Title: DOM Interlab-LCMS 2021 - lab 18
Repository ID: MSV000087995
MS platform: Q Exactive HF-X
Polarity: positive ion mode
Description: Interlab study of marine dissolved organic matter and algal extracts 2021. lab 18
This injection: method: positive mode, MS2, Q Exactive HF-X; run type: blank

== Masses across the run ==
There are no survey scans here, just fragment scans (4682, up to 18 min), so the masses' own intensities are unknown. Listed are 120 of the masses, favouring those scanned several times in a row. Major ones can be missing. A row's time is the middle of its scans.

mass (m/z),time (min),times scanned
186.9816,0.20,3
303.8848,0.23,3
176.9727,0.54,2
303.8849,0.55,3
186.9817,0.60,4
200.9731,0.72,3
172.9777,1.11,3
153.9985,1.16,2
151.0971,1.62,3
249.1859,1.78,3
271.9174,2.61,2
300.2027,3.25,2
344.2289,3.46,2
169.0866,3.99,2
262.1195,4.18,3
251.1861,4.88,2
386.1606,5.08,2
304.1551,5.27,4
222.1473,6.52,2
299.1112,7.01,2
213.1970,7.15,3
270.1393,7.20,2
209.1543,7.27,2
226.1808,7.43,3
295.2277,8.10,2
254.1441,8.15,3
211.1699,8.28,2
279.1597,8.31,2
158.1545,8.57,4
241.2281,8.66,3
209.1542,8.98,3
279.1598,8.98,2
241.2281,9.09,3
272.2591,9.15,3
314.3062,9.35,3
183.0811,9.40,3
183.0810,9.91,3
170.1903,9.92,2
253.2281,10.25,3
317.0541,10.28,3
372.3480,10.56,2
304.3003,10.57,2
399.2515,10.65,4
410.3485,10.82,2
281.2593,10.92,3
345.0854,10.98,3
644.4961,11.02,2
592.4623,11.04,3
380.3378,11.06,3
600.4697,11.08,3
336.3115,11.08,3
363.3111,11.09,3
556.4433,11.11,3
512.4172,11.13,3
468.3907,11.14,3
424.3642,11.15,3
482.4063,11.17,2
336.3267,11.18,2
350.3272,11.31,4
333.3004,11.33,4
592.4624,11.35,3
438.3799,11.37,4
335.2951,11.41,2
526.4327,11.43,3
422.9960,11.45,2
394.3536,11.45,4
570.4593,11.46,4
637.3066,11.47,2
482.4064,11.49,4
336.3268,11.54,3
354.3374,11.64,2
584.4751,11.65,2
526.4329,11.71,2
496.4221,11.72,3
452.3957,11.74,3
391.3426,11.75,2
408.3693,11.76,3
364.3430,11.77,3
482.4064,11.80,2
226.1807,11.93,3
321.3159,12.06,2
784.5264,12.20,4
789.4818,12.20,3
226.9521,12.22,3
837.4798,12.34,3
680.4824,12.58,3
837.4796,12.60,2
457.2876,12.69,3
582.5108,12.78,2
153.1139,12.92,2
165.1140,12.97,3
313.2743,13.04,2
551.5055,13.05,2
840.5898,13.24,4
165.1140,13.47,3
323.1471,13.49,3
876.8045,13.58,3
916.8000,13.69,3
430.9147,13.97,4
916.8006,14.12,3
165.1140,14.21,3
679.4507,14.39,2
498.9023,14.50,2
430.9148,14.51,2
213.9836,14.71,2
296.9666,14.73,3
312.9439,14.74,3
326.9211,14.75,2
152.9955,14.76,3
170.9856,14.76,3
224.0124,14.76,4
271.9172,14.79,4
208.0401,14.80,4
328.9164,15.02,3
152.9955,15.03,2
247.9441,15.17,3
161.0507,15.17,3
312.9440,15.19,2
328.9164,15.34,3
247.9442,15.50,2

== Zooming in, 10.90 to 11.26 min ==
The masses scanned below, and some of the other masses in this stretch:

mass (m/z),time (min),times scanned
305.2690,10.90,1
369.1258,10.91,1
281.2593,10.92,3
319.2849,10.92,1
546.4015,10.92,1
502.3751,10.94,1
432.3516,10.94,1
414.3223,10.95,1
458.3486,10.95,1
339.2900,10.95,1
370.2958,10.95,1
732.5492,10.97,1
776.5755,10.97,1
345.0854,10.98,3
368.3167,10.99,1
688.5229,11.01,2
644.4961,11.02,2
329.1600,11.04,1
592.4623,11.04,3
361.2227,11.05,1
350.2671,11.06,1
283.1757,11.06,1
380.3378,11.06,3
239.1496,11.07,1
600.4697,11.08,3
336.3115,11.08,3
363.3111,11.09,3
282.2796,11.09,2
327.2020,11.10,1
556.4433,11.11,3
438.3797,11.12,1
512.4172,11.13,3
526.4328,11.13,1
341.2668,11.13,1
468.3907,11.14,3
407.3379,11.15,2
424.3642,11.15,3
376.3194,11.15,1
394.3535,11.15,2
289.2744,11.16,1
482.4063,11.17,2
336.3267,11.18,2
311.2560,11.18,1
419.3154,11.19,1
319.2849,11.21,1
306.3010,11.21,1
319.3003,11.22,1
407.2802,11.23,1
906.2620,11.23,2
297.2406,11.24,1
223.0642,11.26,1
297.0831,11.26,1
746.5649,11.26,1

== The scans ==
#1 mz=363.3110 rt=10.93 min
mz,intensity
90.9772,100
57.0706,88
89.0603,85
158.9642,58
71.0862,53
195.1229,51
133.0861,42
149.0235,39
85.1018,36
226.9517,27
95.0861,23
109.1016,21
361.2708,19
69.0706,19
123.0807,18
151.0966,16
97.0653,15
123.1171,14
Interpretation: Tentatively 3,6,9,12-Tetraoxatetracosan-1-ol, CCCCCCCCCCCCOCCOCCOCCOCCO or a related isomer (C20H42O5, [M+H]+). Confidence 0.56. Likely class: Organooxygen compounds.
Peak formulas, by exact mass: m/z 57.0706 C4H9+ | m/z 69.0706 C5H9+ | m/z 71.0862 C5H11+ | m/z 85.1018 C6H13+ | m/z 95.0861 C7H11+ | m/z 97.0653 C6H9O+ | m/z 109.1016 C8H13+ | m/z 123.0807 C8H11O+ | m/z 123.1171 C9H15+ | m/z 151.0966 C6H15O4+ | m/z 195.1229 C8H19O5+ (loss of C12H24)

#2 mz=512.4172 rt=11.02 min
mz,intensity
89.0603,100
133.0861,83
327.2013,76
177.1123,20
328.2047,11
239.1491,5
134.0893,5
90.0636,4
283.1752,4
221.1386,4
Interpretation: C26H58NO8+; most likely C26H54O8 as [M+NH4]+. No structure assigned. Confidence 0.95.
Peak formulas, by exact mass: m/z 89.0603 C4H9O2+ | m/z 133.0861 C6H13O3+ | m/z 177.1123 C8H17O4+ | m/z 221.1386 C10H21O5+ | m/z 239.1491 C10H23O6+ | m/z 283.1752 C12H27O7+

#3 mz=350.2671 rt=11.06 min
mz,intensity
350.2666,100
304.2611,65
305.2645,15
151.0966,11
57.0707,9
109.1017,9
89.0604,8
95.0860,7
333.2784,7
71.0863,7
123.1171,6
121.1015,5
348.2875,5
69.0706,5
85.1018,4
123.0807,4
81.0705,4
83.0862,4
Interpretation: The ion is C19H37NNaO3+. This ion alone may not settle the call. Confidence 0.93.
Peak formulas, by exact mass: m/z 57.0707 C4H9+ | m/z 69.0706 C5H9+ | m/z 71.0863 C5H11+ | m/z 81.0705 C6H9+ | m/z 83.0862 C6H11+ | m/z 85.1018 C6H13+ | m/z 95.0860 C7H11+ | m/z 109.1017 C8H13+ | m/z 121.1015 C9H13+ | m/z 123.0807 C8H11O+ | m/z 123.1171 C9H15+ | m/z 304.2611 C18H35NNaO+ (loss of CH2O2) | m/z 350.2666 precursor

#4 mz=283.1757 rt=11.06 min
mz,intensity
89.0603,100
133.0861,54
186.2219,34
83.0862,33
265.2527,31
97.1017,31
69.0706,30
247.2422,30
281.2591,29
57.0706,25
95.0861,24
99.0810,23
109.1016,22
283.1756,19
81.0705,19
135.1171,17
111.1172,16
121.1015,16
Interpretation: The ion is C12H27O7+. May be an in-source fragment. Confidence 1.00.
Peak formulas, by exact mass: m/z 57.0706 C4H9+ | m/z 69.0706 C5H9+ | m/z 81.0705 C6H9+ | m/z 83.0862 C6H11+ | m/z 89.0603 C4H9O2+ (loss of C8H18O5) | m/z 95.0861 C7H11+ | m/z 97.1017 C7H13+ | m/z 99.0810 C6H11O+ | m/z 109.1016 C8H13+ | m/z 111.1172 C8H15+ | m/z 121.1015 C9H13+ | m/z 133.0861 C6H13O3+ (loss of C6H14O4) | m/z 135.1171 C10H15+ | m/z 283.1756 precursor

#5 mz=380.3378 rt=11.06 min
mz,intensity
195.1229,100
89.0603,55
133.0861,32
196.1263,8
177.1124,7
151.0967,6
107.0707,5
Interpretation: Appears at about the same time as scan 1, and the two masses fit one molecule, C20H42O5, as [M+H]+ there and [M+NH4]+ here. Tentatively 3,6,9,12-Tetraoxatetracosan-1-ol, CCCCCCCCCCCCOCCOCCOCCOCCO or a related isomer (C20H42O5, [M+NH4]+). Confidence 0.69. Likely class: Organooxygen compounds.
Peak formulas, by exact mass: m/z 107.0707 C4H11O3+ | m/z 151.0967 C6H15O4+ | m/z 195.1229 C8H19O5+ (loss of C12H27N)

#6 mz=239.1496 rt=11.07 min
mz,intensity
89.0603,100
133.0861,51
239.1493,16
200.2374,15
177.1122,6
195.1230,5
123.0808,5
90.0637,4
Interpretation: The ion is C10H23O6+. Confidence 1.00. Likely class: Organooxygen compounds. May be an in-source fragment.
Peak formulas, by exact mass: m/z 89.0603 C4H9O2+ (loss of C6H14O4) | m/z 123.0808 C8H11O+ | m/z 133.0861 C6H13O3+ (loss of C4H10O3) | m/z 177.1122 C8H17O4+ (loss of C2H6O2) | m/z 195.1230 C8H19O5+ (loss of C2H4O) | m/z 239.1493 precursor

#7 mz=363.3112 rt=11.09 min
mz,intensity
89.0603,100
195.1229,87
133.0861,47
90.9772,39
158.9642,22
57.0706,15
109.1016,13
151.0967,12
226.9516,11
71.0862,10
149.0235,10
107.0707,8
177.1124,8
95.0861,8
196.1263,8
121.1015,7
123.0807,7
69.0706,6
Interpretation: C20H43O5+; most likely C20H42O5 as [M+H]+. No structure assigned. Confidence 0.96.
Peak formulas, by exact mass: m/z 57.0706 C4H9+ | m/z 69.0706 C5H9+ | m/z 71.0862 C5H11+ | m/z 95.0861 C7H11+ | m/z 107.0707 C4H11O3+ | m/z 109.1016 C8H13+ | m/z 121.1015 C9H13+ | m/z 123.0807 C8H11O+ | m/z 151.0967 C6H15O4+ | m/z 195.1229 C8H19O5+ (loss of C12H24)

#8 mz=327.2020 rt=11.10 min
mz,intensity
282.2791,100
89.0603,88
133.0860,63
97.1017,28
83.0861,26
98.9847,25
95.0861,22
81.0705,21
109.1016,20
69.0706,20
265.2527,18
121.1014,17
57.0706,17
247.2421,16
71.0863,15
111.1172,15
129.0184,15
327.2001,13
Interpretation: Ion formula probably C14H31O8+. Confidence 0.55.
Peak formulas, by exact mass: m/z 57.0706 C4H9+ | m/z 69.0706 C5H9+ | m/z 71.0863 C5H11+ | m/z 81.0705 C6H9+ | m/z 83.0861 C6H11+ | m/z 89.0603 C4H9O2+ | m/z 95.0861 C7H11+ | m/z 97.1017 C7H13+ | m/z 109.1016 C8H13+ | m/z 111.1172 C8H15+ | m/z 121.1014 C9H13+ | m/z 129.0184 C5H5O4+ | m/z 133.0860 C6H13O3+ (loss of C8H18O5) | m/z 327.2001 precursor

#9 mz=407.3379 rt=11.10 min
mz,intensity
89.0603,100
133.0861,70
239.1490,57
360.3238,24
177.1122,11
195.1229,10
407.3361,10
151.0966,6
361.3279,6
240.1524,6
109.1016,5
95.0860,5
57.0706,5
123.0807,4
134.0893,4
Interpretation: Tentative: Laureth-5 (C22H46O6, [M+H]+), CCCCCCCCCCCCOCCOCCOCCOCCOCCO, or a close isomer. Chain isomers are possible.
Peak formulas, by exact mass: m/z 57.0706 C4H9+ | m/z 151.0966 C6H15O4+ | m/z 195.1229 C8H19O5+ | m/z 239.1490 C10H23O6+ (loss of C12H24) | m/z 407.3361 precursor

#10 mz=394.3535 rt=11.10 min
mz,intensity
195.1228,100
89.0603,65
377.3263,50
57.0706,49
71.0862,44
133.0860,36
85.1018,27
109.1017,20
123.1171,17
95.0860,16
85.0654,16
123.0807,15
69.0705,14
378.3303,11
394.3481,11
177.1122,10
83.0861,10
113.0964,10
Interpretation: C21H48NO5+; most likely C21H44O5 as [M+NH4]+. No structure assigned. Confidence 0.94. Likely class: Organooxygen compounds.
Peak formulas, by exact mass: m/z 57.0706 C4H9+ | m/z 69.0705 C5H9+ | m/z 71.0862 C5H11+ | m/z 83.0861 C6H11+ | m/z 85.0654 C5H9O+ | m/z 85.1018 C6H13+ | m/z 95.0860 C7H11+ | m/z 109.1017 C8H13+ | m/z 113.0964 C7H13O+ | m/z 123.0807 C8H11O+ | m/z 123.1171 C9H15+ | m/z 195.1228 C8H19O5+ (loss of C13H29N) | m/z 377.3263 C21H45O5+ (loss of NH3)

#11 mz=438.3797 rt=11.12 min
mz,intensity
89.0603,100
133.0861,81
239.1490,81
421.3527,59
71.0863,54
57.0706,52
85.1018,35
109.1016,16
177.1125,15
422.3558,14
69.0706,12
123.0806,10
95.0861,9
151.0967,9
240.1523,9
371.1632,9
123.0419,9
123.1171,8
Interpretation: C23H52NO6+; most likely C23H48O6 as [M+NH4]+. No structure assigned. Confidence 0.95.
Peak formulas, by exact mass: m/z 57.0706 C4H9+ | m/z 69.0706 C5H9+ | m/z 71.0863 C5H11+ | m/z 85.1018 C6H13+ | m/z 95.0861 C7H11+ | m/z 109.1016 C8H13+ | m/z 123.0806 C8H11O+ | m/z 123.1171 C9H15+ | m/z 151.0967 C6H15O4+ | m/z 239.1490 C10H23O6+ (loss of C13H29N) | m/z 421.3527 C23H49O6+ (loss of NH3)

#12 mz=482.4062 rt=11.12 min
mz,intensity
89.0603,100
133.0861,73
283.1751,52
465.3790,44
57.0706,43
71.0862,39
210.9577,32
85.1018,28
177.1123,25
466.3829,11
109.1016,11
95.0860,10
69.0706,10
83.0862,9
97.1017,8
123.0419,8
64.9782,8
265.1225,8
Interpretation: C25H56NO7+; most likely C25H52O7 as [M+NH4]+. No structure assigned. Confidence 0.80.
Possible structures for C25H52O7 [M+NH4]+ (probability): CCCCCCCCCCCCCOCCOCCOCCOCCOCCOCCO: 13% | CCCCCCCCCCCC(C)OCCOCCOCCOCCOCCOCCO (in silico): 7% | something else: 80%
Peak formulas, by exact mass: m/z 57.0706 C4H9+ | m/z 69.0706 C5H9+ | m/z 71.0862 C5H11+ | m/z 83.0862 C6H11+ | m/z 85.1018 C6H13+ | m/z 95.0860 C7H11+ | m/z 97.1017 C7H13+ | m/z 109.1016 C8H13+ | m/z 283.1751 C12H27O7+ (loss of C13H29N) | m/z 465.3790 C25H53O7+ (loss of NH3)

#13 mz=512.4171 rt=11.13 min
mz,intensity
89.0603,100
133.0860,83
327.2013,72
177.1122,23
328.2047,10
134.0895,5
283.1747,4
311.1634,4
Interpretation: C26H58NO8+; most likely C26H54O8 as [M+NH4]+. No structure assigned. Confidence 0.94. Likely class: Organooxygen compounds.
Peak formulas, by exact mass: m/z 89.0603 C4H9O2+ | m/z 133.0860 C6H13O3+ | m/z 177.1122 C8H17O4+

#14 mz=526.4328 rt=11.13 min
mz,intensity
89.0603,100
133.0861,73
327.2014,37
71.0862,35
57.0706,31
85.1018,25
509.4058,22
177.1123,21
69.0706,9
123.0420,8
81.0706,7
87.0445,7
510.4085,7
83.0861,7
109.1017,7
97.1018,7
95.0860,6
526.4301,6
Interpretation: C27H60NO8+; most likely C27H56O8 as [M+NH4]+. No structure assigned. Confidence 0.89. Likely class: Organooxygen compounds.
Possible structures for C27H56O8 [M+NH4]+ (probability): CCCCCCCCCCCCCOCCOCCOCCOCCOCCOCCOCCO: 19% | CCCCCCCCCCCC(C)OCCOCCOCCOCCOCCOCCOCCO (in silico): 10% | something else: 71%
Peak formulas, by exact mass: m/z 57.0706 C4H9+ | m/z 69.0706 C5H9+ | m/z 71.0862 C5H11+ | m/z 81.0706 C6H9+ | m/z 83.0861 C6H11+ | m/z 85.1018 C6H13+ | m/z 87.0445 C4H7O2+ | m/z 95.0860 C7H11+ | m/z 97.1018 C7H13+ | m/z 109.1017 C8H13+ | m/z 327.2014 C14H31O8+ (loss of C13H29N) | m/z 509.4058 C27H57O8+ (loss of NH3) | m/z 526.4301 precursor

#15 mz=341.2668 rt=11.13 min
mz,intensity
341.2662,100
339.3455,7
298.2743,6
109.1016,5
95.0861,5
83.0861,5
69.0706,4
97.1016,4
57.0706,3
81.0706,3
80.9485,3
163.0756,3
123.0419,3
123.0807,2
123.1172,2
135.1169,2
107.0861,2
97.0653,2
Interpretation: The ion is C18H38NaO4+. This ion alone may not settle the call. Confidence 0.96.
Peak formulas, by exact mass: m/z 57.0706 C4H9+ | m/z 69.0706 C5H9+ | m/z 81.0706 C6H9+ | m/z 83.0861 C6H11+ | m/z 95.0861 C7H11+ | m/z 97.0653 C6H9O+ | m/z 97.1016 C7H13+ | m/z 107.0861 C8H11+ | m/z 109.1016 C8H13+ | m/z 123.0807 C8H11O+ | m/z 123.1172 C9H15+ | m/z 135.1169 C10H15+ | m/z 341.2662 precursor

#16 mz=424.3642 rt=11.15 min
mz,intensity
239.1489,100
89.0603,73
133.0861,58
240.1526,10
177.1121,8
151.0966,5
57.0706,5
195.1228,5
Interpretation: Comes out with scan 9, and the two masses fit one molecule, C22H46O6, as [M+H]+ there and [M+NH4]+ here. Likely Laureth-5, CCCCCCCCCCCCOCCOCCOCCOCCOCCO or a close isomer (C22H46O6, [M+NH4]+). Confidence 0.77. Likely class: Organooxygen compounds.
Possible structures for C22H46O6 [M+NH4]+ (probability): Laureth-5, CCCCCCCCCCCCOCCOCCOCCOCCOCCO: 48% | CCCCCCCCCCC(C)OCCOCCOCCOCCOCCO: 17% | CCCCCCCCCC(CC)OCCOCCOCCOCCOCCO: 9% | CCCCCCCC(CCCC)OCCOCCOCCOCCOCCO: 4% | something else: 22%
Peak formulas, by exact mass: m/z 57.0706 C4H9+ | m/z 151.0966 C6H15O4+ | m/z 195.1228 C8H19O5+ | m/z 239.1489 C10H23O6+ (loss of C12H27N)

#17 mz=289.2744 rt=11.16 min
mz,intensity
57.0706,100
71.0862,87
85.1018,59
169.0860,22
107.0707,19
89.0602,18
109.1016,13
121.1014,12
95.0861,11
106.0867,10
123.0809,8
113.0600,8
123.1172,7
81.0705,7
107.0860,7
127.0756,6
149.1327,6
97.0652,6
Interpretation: C17H37O3+; most likely C17H36O3 as [M+H]+. No structure assigned. Confidence 0.90.
Possible structures for C17H36O3 [M+H]+ (probability): 2-(2-tridecoxyethoxy)ethanol, CCCCCCCCCCCCCOCCOCCO: 27% | something else: 73%
Peak formulas, by exact mass: m/z 57.0706 C4H9+ | m/z 71.0862 C5H11+ | m/z 81.0705 C6H9+ | m/z 85.1018 C6H13+ | m/z 95.0861 C7H11+ | m/z 97.0652 C6H9O+ | m/z 107.0707 C4H11O3+ (loss of C13H26) | m/z 107.0860 C8H11+ | m/z 109.1016 C8H13+ | m/z 121.1014 C9H13+ | m/z 123.1172 C9H15+ | m/z 149.1327 C11H17+

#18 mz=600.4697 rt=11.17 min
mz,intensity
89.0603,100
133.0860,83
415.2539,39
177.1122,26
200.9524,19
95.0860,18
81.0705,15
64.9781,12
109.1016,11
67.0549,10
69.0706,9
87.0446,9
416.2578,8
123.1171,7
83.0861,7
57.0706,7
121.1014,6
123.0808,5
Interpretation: Likely Polidocanol, CCCCCCCCCCCCOCCOCCOCCOCCOCCOCCOCCOCCOCCO or a close isomer (C30H62O10, [M+NH4]+). Confidence 0.77.
Peak formulas, by exact mass: m/z 57.0706 C4H9+ | m/z 67.0549 C5H7+ | m/z 69.0706 C5H9+ | m/z 81.0705 C6H9+ | m/z 83.0861 C6H11+ | m/z 87.0446 C4H7O2+ | m/z 89.0603 C4H9O2+ | m/z 95.0860 C7H11+ | m/z 109.1016 C8H13+ | m/z 121.1014 C9H13+ | m/z 123.0808 C8H11O+ | m/z 123.1171 C9H15+ | m/z 133.0860 C6H13O3+ | m/z 177.1122 C8H17O4+ | m/z 415.2539 C18H39O10+ (loss of C12H27N)

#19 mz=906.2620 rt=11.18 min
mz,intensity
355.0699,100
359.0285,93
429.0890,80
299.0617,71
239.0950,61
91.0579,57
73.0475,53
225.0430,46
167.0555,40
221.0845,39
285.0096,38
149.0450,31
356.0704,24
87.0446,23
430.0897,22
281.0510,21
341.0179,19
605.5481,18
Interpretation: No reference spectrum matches. Formula: undetermined. Low-mass fragments fit 149.0450 C5H9O5+, 87.0446 C4H7O2+.

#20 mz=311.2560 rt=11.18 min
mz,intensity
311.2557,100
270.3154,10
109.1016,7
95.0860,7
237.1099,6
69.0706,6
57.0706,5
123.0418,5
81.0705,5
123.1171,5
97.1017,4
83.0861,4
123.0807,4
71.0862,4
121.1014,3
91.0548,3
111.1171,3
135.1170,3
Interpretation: Appears at about the same time as scan 17, and together they fit one molecule, C17H36O3, as [M+H]+ there and [M+Na]+ here. The ion is then C17H36NaO3+.
Peak formulas, by exact mass: m/z 57.0706 C4H9+ | m/z 69.0706 C5H9+ | m/z 71.0862 C5H11+ | m/z 81.0705 C6H9+ | m/z 83.0861 C6H11+ | m/z 95.0860 C7H11+ | m/z 97.1017 C7H13+ | m/z 109.1016 C8H13+ | m/z 111.1171 C8H15+ | m/z 121.1014 C9H13+ | m/z 123.1171 C9H15+ | m/z 135.1170 C10H15+ | m/z 311.2557 precursor

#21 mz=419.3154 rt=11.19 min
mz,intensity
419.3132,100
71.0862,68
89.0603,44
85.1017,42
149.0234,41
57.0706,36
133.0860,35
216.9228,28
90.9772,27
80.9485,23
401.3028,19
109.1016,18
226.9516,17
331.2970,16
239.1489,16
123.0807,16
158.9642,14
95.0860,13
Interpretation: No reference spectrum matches. Formula: undetermined. Low-mass fragments fit 133.0860 C6H13O3+, 123.0807 C8H11O+, 109.1016 C8H13+, 95.0860 C7H11+, 89.0603 C4H9O2+, 85.1017 C6H13+, 71.0862 C5H11+, 57.0706 C4H9+. Commonly read as 133.0860 (polyethylene glycol unit), 89.0603 (polyethylene glycol unit), though other structures fit.

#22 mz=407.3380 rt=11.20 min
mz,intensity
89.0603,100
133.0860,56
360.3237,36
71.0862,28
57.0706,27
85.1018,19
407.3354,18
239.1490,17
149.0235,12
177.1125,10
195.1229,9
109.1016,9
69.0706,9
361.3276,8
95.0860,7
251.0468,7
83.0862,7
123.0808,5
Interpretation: Appears at about the same time as scan 16, and the two masses fit one molecule, C22H46O6, as [M+NH4]+ there and [M+H]+ here. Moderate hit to Laureth-5, CCCCCCCCCCCCOCCOCCOCCOCCOCCO; C22H46O6 as [M+H]+. The formula is firmer than the structure. The spectrum does not place double bonds or branches. (Organic oxygen compounds / Organooxygen compounds).
Peak formulas, by exact mass: m/z 57.0706 C4H9+ | m/z 69.0706 C5H9+ | m/z 71.0862 C5H11+ | m/z 83.0862 C6H11+ | m/z 85.1018 C6H13+ | m/z 195.1229 C8H19O5+ | m/z 239.1490 C10H23O6+ (loss of C12H24) | m/z 407.3354 precursor

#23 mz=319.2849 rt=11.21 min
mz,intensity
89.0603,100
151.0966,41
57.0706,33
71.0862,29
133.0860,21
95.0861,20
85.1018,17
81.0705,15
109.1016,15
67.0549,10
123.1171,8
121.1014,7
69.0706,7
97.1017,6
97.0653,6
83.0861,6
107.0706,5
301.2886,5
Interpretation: C18H38O4, [M+H]+: Triethylene Glycol Monododecyl Ether or an isomer (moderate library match). CCCCCCCCCCCCOCCOCCOCCO Branching and double-bond position are not determined by this spectrum.
Peak formulas, by exact mass: m/z 57.0706 C4H9+ | m/z 71.0862 C5H11+ | m/z 85.1018 C6H13+ | m/z 97.1017 C7H13+ | m/z 107.0706 C4H11O3+ | m/z 151.0966 C6H15O4+ (loss of C12H24)

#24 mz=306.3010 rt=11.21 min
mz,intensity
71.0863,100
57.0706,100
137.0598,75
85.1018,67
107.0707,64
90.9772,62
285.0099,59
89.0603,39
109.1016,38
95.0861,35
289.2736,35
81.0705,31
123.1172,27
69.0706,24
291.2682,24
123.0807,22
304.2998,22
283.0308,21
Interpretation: Comes out with scan 17, and together they fit one molecule, C17H36O3, as [M+H]+ there and [M+NH4]+ here. The ion is then C17H40NO3+.
Peak formulas, by exact mass: m/z 57.0706 C4H9+ | m/z 69.0706 C5H9+ | m/z 71.0863 C5H11+ | m/z 81.0705 C6H9+ | m/z 85.1018 C6H13+ | m/z 95.0861 C7H11+ | m/z 107.0707 C4H11O3+ (loss of C13H29N) | m/z 109.1016 C8H13+ | m/z 123.1172 C9H15+

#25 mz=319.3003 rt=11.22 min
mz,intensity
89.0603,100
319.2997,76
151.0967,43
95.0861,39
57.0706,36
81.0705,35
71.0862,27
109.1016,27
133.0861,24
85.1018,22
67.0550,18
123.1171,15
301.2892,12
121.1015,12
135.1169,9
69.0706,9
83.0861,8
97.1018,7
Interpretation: The ion is C22H39O+. This ion alone may not settle the call. Confidence 0.96.
Peak formulas, by exact mass: m/z 57.0706 C4H9+ | m/z 67.0550 C5H7+ | m/z 69.0706 C5H9+ | m/z 71.0862 C5H11+ | m/z 81.0705 C6H9+ | m/z 83.0861 C6H11+ | m/z 85.1018 C6H13+ | m/z 95.0861 C7H11+ | m/z 97.1018 C7H13+ | m/z 109.1016 C8H13+ | m/z 121.1015 C9H13+ (loss of C13H26O) | m/z 123.1171 C9H15+ (loss of C13H24O) | m/z 135.1169 C10H15+ (loss of C12H24O) | m/z 301.2892 C22H37+ (loss of H2O) | m/z 319.2997 precursor

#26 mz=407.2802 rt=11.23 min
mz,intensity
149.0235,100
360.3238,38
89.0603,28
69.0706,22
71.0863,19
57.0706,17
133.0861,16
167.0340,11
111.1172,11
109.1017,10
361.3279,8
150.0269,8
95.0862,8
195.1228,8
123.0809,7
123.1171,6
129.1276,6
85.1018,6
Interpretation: Ion formula probably C24H39O5+. The call may need more than this one scan. Confidence 0.65.
Possible structures for C24H38O5 [M+H]+ (probability): 3-alpha-7-beta-12-keto, CC(CCC(=O)O)C1CCC2C3C(O)CC4CC(O)CCC4(C)C3CC(=O)C12C: 26% | 3alpha,12beta-Dihydroxy-11-oxo-5beta-cholan-24-oic Acid, CC(CCC(=O)O)C1CCC2C3CCC4CC(O)CCC4(C)C3C(=O)C(O)C12C: 3% | CC(CCC(=O)O)C1CC(=O)C2C3CCC4CC(O)CCC4(C)C3CC(O)C12C: 3% | something else: 68%
Peak formulas, by exact mass: m/z 57.0706 C4H9+ | m/z 69.0706 C5H9+ | m/z 71.0863 C5H11+ | m/z 85.1018 C6H13+ | m/z 95.0862 C7H11+ | m/z 109.1017 C8H13+ | m/z 111.1172 C8H15+ | m/z 123.0809 C8H11O+ | m/z 123.1171 C9H15+ | m/z 129.1276 C8H17O+ | m/z 149.0235 C8H5O3+ | m/z 167.0340 C8H7O4+ | m/z 195.1228 C8H19O5+

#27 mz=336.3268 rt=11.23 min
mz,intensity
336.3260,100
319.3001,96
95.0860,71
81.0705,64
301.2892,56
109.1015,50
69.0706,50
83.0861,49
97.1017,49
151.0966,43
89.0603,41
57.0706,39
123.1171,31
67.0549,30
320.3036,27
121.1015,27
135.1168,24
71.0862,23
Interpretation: C22H42NO+; most likely C22H41NO as [M+H]+. No structure assigned. Confidence 0.91.
Peak formulas, by exact mass: m/z 57.0706 C4H9+ | m/z 67.0549 C5H7+ | m/z 69.0706 C5H9+ | m/z 71.0862 C5H11+ | m/z 81.0705 C6H9+ | m/z 83.0861 C6H11+ | m/z 95.0860 C7H11+ | m/z 97.1017 C7H13+ | m/z 109.1015 C8H13+ | m/z 121.1015 C9H13+ | m/z 123.1171 C9H15+ | m/z 135.1168 C10H15+ | m/z 301.2892 C22H37+ (loss of H2O + NH3) | m/z 319.3001 C22H39O+ (loss of NH3) | m/z 336.3260 precursor

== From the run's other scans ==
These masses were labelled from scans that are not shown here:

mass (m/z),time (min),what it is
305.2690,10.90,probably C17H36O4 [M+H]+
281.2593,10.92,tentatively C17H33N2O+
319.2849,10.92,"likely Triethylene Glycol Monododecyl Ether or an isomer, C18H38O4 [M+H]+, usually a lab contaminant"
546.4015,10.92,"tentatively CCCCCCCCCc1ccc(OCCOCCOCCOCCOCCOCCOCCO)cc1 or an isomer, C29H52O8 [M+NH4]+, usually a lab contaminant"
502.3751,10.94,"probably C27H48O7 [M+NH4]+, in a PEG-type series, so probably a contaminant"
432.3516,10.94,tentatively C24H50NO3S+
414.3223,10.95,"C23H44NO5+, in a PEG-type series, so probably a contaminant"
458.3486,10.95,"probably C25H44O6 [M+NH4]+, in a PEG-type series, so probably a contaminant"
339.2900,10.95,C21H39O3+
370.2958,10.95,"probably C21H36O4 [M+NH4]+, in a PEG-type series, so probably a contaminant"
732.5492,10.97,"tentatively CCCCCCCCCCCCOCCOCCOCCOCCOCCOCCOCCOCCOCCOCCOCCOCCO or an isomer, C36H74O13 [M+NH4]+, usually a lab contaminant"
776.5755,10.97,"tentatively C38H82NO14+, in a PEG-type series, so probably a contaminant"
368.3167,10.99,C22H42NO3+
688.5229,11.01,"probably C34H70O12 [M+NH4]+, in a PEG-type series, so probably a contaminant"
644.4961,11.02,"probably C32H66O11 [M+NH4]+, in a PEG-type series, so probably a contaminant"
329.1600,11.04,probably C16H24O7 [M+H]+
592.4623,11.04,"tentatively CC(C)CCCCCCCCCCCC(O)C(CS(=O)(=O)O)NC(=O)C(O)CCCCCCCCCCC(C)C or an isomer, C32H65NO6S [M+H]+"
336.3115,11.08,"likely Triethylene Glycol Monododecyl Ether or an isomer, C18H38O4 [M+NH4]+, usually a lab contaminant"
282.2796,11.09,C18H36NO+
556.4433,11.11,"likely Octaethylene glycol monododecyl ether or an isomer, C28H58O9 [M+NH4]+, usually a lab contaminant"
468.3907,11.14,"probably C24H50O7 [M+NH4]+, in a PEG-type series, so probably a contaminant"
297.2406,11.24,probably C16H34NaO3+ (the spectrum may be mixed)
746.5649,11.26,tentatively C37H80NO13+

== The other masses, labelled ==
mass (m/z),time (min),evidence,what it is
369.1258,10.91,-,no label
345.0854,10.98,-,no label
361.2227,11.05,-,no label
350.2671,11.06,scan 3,probably C19H37NNaO3+
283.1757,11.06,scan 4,C12H27O7+
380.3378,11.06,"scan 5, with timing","probably [M+NH4]+ of the molecule that gives 363.3111 (tentatively 3,6,9,12-Tetraoxatetracosan-1-ol or an isomer), usually a lab contaminant"
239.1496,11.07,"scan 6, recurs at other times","C10H23O6+ (perhaps background, or a peak's tail)"
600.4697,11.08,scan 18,"likely Polidocanol or an isomer, C30H62O10 [M+NH4]+, usually a lab contaminant"
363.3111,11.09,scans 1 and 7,"tentatively 3,6,9,12-Tetraoxatetracosan-1-ol or an isomer, C20H42O5 [M+H]+, usually a lab contaminant"
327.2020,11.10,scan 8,tentatively C14H31O8+
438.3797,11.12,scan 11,"probably C23H48O6 [M+NH4]+, in a PEG-type series, so probably a contaminant"
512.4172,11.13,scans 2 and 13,"probably C26H54O8 [M+NH4]+, in a PEG-type series, so probably a contaminant"
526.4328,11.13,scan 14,"probably C27H56O8 [M+NH4]+, in a PEG-type series, so probably a contaminant"
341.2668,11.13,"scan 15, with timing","probably [M+Na]+ of the molecule that gives 336.3115 (likely Triethylene Glycol Monododecyl Ether or an isomer), usually a lab contaminant"
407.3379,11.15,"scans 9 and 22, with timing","probably [M+H]+ of the molecule that gives 424.3642 (likely Laureth-5 or an isomer), usually a lab contaminant"
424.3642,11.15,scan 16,"likely Laureth-5 or an isomer, C22H46O6 [M+NH4]+, usually a lab contaminant"
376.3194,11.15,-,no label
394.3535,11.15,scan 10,"probably C21H44O5 [M+NH4]+, in a PEG-type series, so probably a contaminant"
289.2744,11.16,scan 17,probably C17H36O3 [M+H]+
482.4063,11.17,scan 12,"probably C25H52O7 [M+NH4]+, in a PEG-type series, so probably a contaminant"
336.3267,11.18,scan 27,probably C22H41NO [M+H]+
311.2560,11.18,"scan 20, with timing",probably [M+Na]+ of the molecule that gives 289.2744 (C17H36O3)
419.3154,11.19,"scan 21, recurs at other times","no label (perhaps background, or a peak's tail)"
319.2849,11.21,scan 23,"tentatively Triethylene Glycol Monododecyl Ether or an isomer, C18H38O4 [M+H]+, usually a lab contaminant"
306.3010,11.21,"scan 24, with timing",probably [M+NH4]+ of the molecule that gives 289.2744 (C17H36O3)
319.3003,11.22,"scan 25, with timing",probably [M+H-NH3]+ of the molecule that gives 336.3267 (C22H41NO)
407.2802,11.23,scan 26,tentatively C24H39O5+
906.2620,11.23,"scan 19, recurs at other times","no label (perhaps background, or a peak's tail)"
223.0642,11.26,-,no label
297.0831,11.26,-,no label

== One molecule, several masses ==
- At 11.08 min, 2 masses probably come from one molecule, likely Triethylene Glycol Monododecyl Ether or an isomer (C18H38O4), usually a lab contaminant: 336.3115 [M+NH4]+ and 341.2668 [M+Na]+.
- At 11.09 min, 2 masses probably come from one molecule, tentatively 3,6,9,12-Tetraoxatetracosan-1-ol or an isomer (C20H42O5), usually a lab contaminant: 363.3111 [M+H]+ and 380.3378 [M+NH4]+.
- At 11.15 min, 2 masses probably come from one molecule, likely Laureth-5 or an isomer (C22H46O6), usually a lab contaminant: 424.3642 [M+NH4]+ and 407.3379 [M+H]+.
- At 11.16 min, 3 masses probably come from one molecule, C17H36O3: 289.2744 [M+H]+, 311.2560 [M+Na]+ and 306.3010 [M+NH4]+.
- At 11.18 min, 2 masses probably come from one molecule, C22H41NO: 336.3267 [M+H]+ and 319.3003 [M+H-NH3]+.